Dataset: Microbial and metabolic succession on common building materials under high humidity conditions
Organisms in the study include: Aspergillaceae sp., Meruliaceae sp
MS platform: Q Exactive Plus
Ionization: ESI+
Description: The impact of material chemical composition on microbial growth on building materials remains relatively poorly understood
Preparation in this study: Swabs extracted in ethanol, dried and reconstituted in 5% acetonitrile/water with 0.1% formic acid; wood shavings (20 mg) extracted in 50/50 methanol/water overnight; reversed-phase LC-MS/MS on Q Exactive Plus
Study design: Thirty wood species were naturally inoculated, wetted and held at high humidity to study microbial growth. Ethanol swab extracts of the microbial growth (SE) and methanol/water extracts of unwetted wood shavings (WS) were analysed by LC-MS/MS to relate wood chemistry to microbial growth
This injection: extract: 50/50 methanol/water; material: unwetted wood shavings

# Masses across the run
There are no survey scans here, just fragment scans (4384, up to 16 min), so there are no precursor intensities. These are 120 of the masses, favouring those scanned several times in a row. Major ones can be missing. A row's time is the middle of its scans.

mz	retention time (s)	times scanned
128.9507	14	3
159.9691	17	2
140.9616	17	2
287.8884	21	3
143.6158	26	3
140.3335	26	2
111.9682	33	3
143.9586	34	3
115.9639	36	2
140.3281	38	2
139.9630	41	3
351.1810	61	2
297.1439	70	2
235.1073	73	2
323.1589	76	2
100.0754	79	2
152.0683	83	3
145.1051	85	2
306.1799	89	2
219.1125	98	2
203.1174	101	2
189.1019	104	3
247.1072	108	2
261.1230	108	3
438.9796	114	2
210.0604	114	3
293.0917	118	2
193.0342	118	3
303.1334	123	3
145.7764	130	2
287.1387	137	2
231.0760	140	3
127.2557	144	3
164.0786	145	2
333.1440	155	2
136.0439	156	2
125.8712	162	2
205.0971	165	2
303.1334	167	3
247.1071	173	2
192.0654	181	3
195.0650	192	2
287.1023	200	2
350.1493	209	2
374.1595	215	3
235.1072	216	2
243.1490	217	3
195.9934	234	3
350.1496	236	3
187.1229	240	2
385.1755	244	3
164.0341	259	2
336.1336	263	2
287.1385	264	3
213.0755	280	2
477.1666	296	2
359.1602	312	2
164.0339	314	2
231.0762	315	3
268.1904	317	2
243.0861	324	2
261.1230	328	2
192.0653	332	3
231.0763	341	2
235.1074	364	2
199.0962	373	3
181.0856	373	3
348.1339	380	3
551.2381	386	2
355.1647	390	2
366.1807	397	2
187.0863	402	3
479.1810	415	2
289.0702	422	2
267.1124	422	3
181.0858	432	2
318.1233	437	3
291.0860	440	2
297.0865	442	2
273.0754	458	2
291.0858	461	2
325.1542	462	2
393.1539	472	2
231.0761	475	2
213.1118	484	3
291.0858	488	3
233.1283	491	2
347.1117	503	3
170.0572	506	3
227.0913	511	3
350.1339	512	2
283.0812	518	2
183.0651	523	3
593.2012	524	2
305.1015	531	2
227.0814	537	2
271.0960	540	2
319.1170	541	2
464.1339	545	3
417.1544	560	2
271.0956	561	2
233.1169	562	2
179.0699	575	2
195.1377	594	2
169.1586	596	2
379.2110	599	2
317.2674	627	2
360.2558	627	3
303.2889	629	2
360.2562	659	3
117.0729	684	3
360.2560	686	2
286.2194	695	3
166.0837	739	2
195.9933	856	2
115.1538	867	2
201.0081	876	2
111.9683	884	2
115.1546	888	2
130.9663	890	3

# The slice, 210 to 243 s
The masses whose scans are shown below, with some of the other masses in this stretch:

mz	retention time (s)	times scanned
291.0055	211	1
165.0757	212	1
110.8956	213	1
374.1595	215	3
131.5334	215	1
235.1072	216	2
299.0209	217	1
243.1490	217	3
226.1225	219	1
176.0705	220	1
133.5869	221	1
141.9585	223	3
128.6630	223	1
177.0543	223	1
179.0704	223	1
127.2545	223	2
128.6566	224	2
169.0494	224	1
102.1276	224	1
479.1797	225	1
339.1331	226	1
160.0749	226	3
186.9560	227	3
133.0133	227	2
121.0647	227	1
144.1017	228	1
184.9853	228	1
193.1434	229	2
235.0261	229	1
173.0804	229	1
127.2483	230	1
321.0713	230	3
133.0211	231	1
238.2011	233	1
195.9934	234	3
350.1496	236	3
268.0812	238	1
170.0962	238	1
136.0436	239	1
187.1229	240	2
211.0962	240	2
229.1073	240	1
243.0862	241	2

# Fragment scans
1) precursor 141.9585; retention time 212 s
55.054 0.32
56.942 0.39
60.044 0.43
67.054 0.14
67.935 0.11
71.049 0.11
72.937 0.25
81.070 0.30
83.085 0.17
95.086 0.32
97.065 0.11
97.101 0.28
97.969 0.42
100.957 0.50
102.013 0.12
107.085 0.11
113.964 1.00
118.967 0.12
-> Probably not a sample metabolite as such: iron adduct ion, FeC3H4NO2+.

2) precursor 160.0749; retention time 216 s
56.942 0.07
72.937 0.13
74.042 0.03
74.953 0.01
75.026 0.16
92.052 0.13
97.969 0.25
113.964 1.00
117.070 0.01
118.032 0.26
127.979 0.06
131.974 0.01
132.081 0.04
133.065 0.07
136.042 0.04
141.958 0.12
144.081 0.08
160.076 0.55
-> Best ion formula, uncertain: C10H10NO+. This spectrum alone may not be enough to confirm it. Some main peaks are unassigned, so the spectrum may be mixed.

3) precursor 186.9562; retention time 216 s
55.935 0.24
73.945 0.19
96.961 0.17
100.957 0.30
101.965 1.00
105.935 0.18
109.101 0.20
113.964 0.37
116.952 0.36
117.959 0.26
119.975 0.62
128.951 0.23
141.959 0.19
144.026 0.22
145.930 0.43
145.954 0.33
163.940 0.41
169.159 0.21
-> Reads as inorganic or metal-containing ion.

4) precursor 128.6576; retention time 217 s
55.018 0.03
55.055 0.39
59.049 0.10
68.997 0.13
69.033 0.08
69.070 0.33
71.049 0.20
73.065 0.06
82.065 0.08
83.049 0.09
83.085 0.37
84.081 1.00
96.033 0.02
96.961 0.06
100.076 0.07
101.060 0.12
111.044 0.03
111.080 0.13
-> Unknown.

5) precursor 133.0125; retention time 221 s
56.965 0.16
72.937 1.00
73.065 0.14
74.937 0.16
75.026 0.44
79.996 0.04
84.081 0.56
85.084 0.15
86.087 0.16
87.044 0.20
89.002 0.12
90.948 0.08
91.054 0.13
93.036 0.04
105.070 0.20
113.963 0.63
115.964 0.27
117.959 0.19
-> Unassigned.

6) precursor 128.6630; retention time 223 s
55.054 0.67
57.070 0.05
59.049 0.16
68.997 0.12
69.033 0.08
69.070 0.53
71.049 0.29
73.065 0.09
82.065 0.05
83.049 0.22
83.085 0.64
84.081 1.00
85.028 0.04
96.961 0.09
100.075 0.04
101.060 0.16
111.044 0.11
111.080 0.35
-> No annotation.

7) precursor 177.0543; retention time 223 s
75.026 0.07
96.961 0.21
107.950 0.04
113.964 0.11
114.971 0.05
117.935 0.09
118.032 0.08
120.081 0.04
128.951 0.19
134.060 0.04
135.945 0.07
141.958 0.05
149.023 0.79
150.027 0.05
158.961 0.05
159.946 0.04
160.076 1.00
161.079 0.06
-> Best ion formula, uncertain: C10H9O3+. Some main peaks are unassigned, so the spectrum may be mixed.

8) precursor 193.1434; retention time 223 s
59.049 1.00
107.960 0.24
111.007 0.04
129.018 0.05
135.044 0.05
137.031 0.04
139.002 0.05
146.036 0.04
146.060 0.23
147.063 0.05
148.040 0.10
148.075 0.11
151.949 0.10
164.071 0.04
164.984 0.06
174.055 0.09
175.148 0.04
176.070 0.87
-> Best ion formula, uncertain: C9H21O4+. Some main peaks are unassigned, so the spectrum may be mixed.

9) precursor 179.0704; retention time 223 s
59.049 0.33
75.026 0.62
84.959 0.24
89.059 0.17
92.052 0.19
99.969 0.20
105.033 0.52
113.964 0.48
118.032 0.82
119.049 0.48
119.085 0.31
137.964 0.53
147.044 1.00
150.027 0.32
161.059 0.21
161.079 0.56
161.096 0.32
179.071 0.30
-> Likely formula C10H10O3 ([M+H]+, ion C10H11O3+). Some main peaks are unassigned, so the spectrum may be mixed.

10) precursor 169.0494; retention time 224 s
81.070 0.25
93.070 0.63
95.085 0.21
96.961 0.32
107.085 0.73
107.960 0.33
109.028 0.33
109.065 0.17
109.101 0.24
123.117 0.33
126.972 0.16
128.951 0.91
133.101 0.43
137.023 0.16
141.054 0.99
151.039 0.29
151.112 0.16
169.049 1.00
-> Likely formula C8H8O4 ([M+H]+, ion C8H9O4+).

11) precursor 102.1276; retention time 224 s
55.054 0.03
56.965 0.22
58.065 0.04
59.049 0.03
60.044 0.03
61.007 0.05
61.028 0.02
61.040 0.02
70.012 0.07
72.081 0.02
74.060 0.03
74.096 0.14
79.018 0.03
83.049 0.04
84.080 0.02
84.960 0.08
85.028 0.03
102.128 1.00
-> The ion is C6H16N+.

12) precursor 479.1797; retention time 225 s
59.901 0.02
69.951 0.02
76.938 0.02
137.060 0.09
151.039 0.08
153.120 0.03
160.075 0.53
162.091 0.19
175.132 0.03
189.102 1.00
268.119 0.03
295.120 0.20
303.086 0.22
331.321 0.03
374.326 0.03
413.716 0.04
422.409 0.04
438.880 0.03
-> Ranked ion formulas (unconfirmed): C26H27N2O7+ 0.33.

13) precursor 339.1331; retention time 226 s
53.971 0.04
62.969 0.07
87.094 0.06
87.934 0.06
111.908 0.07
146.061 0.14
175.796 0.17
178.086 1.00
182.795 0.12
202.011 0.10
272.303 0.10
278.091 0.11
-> Ranked ion formulas (unconfirmed): C19H19N2O4+ 0.23.

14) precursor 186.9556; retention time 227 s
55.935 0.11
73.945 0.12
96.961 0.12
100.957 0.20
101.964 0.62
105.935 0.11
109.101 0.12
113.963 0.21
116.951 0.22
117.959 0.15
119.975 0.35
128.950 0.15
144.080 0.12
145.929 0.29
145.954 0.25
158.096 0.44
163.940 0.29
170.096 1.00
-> Reads as inorganic or metal-containing ion.

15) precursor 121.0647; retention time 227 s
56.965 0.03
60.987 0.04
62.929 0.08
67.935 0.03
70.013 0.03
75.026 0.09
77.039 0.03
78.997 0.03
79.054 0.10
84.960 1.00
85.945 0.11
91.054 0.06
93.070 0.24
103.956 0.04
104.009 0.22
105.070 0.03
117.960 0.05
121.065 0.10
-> The ion is C8H9O+. May be an in-source fragment. Some main peaks are unassigned, so the spectrum may be mixed.

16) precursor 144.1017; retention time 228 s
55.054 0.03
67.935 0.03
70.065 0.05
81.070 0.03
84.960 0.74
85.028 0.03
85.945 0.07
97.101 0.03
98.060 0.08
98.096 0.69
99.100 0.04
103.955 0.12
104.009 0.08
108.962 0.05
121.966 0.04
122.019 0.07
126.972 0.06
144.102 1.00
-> The ion is C7H14NO2+.

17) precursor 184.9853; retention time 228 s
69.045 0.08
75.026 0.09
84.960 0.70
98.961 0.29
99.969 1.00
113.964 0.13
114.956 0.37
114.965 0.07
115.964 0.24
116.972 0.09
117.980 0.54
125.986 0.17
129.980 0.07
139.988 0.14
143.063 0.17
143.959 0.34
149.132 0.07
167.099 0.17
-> Reads as inorganic or metal-containing ion.

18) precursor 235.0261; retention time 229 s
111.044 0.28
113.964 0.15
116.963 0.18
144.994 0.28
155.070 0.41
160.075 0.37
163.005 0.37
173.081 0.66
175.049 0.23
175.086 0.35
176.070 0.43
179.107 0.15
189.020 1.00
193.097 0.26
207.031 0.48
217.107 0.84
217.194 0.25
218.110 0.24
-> Mass differences fit CO to 207.031, CH2O2 to 189.020, SO3 to 155.070. By mass alone: 155.070 C8H11O3+, 111.044 C6H7O2+.

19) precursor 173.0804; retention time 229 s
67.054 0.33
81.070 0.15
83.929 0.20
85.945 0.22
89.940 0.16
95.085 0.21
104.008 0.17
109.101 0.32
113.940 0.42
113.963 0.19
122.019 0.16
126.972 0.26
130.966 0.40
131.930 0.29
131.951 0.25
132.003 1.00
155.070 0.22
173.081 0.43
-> Best ion formula, uncertain: C8H13O4+. This ion alone may not settle the call. Some main peaks are unassigned, so the spectrum may be mixed.

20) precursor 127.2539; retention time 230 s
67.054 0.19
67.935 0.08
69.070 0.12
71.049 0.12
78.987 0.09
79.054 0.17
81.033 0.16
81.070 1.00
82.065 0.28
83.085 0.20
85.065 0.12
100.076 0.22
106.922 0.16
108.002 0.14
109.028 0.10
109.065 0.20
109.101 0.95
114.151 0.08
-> Unassigned.

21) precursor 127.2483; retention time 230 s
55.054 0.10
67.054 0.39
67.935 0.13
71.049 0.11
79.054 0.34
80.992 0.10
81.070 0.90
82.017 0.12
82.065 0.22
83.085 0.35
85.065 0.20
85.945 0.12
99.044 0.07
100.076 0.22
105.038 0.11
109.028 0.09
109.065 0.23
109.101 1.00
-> Unassigned.

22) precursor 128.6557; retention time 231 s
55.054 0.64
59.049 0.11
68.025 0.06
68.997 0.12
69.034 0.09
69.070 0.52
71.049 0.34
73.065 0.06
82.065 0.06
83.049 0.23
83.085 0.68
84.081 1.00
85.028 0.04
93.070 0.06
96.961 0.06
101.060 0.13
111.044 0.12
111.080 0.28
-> Unknown.

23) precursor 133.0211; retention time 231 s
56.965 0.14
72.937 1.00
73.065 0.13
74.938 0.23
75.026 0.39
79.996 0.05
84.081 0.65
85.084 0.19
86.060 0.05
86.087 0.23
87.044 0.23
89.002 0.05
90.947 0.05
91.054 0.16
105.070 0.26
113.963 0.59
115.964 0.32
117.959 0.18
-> No confident match or formula.

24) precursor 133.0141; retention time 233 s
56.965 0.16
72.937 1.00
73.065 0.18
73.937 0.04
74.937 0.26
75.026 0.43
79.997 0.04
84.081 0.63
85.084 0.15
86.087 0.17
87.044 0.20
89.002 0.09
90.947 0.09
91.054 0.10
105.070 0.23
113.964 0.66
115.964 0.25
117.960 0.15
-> No annotation.

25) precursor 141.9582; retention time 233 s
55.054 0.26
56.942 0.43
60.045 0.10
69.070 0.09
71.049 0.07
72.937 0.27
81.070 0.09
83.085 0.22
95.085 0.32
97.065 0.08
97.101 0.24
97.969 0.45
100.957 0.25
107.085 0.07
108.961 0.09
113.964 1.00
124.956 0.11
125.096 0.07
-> Probably not a sample metabolite as such: iron adduct ion, FeC3H4NO2+.

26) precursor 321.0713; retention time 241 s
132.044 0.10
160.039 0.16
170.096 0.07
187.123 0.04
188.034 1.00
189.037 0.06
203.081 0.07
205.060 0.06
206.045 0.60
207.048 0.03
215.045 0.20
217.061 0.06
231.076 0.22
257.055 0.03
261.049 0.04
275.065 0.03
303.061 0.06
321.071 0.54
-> Likely formula C14H12N2O7 ([M+H]+, ion C14H13N2O7+). Likely class: Carboxylic acids and derivatives.
Candidates for C14H12N2O7 [M+H]+, with the chance of each:
  O=C(O)CC(NC(=O)c1cc(=O)[nH]c2c(O)cccc12)C(=O)O (in silico) (0.15)
  not listed (0.85)

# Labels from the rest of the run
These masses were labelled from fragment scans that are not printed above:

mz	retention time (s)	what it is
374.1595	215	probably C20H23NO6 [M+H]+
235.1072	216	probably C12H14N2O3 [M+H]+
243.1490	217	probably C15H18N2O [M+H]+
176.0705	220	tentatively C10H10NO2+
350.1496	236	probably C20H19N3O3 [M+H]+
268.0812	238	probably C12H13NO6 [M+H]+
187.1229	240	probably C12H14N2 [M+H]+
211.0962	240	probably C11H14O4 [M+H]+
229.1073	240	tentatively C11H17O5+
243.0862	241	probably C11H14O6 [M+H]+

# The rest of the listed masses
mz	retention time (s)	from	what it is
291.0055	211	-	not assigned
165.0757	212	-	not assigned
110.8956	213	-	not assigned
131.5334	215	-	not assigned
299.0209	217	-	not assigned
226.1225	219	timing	probably [M+H-NH3]+ of the molecule that gives 243.1490 (C15H18N2O)
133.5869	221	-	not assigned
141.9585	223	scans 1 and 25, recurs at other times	probably an iron adduct ion (perhaps background, or a peak's tail)
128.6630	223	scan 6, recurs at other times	not assigned (perhaps background, or a peak's tail)
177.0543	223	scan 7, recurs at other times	tentatively C10H9O3+ (the spectrum may be mixed) (perhaps background, or a peak's tail)
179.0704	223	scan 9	probably C10H10O3 [M+H]+ (the spectrum may be mixed)
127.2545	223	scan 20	not assigned
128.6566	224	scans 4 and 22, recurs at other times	not assigned (perhaps background, or a peak's tail)
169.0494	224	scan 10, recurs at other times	probably C8H8O4 [M+H]+ (perhaps background, or a peak's tail)
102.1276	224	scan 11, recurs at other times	probably C6H16N+ (perhaps background, or a peak's tail)
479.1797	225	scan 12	not assigned
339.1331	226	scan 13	not assigned
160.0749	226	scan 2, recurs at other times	tentatively C10H10NO+ (the spectrum may be mixed) (perhaps background, or a peak's tail)
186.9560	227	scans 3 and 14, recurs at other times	probably an inorganic or metal-containing ion (perhaps background, or a peak's tail)
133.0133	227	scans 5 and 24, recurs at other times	not assigned (perhaps background, or a peak's tail)
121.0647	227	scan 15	probably C8H9O+ (the spectrum may be mixed)
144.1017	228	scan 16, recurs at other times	probably C7H14NO2+ (perhaps background, or a peak's tail)
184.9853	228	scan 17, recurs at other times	probably an inorganic or metal-containing ion (perhaps background, or a peak's tail)
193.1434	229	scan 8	tentatively C9H21O4+ (the spectrum may be mixed)
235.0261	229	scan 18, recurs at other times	not assigned (perhaps background, or a peak's tail)
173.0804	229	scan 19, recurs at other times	tentatively C8H13O4+ (the spectrum may be mixed) (perhaps background, or a peak's tail)
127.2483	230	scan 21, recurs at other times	not assigned (perhaps background, or a peak's tail)
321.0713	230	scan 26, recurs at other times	probably C14H12N2O7 [M+H]+ (perhaps background, or a peak's tail)
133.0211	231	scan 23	not assigned
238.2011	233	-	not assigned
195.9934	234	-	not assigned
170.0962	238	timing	probably [M+H-NH3]+ of the molecule that gives 187.1229 (C12H14N2)
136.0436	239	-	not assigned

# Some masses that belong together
- At 217 s, 2 masses probably come from one molecule, C15H18N2O: 243.1490 [M+H]+ and 226.1225 [M+H-NH3]+.
- At 240 s, 2 masses probably come from one molecule, C12H14N2: 187.1229 [M+H]+ and 170.0962 [M+H-NH3]+.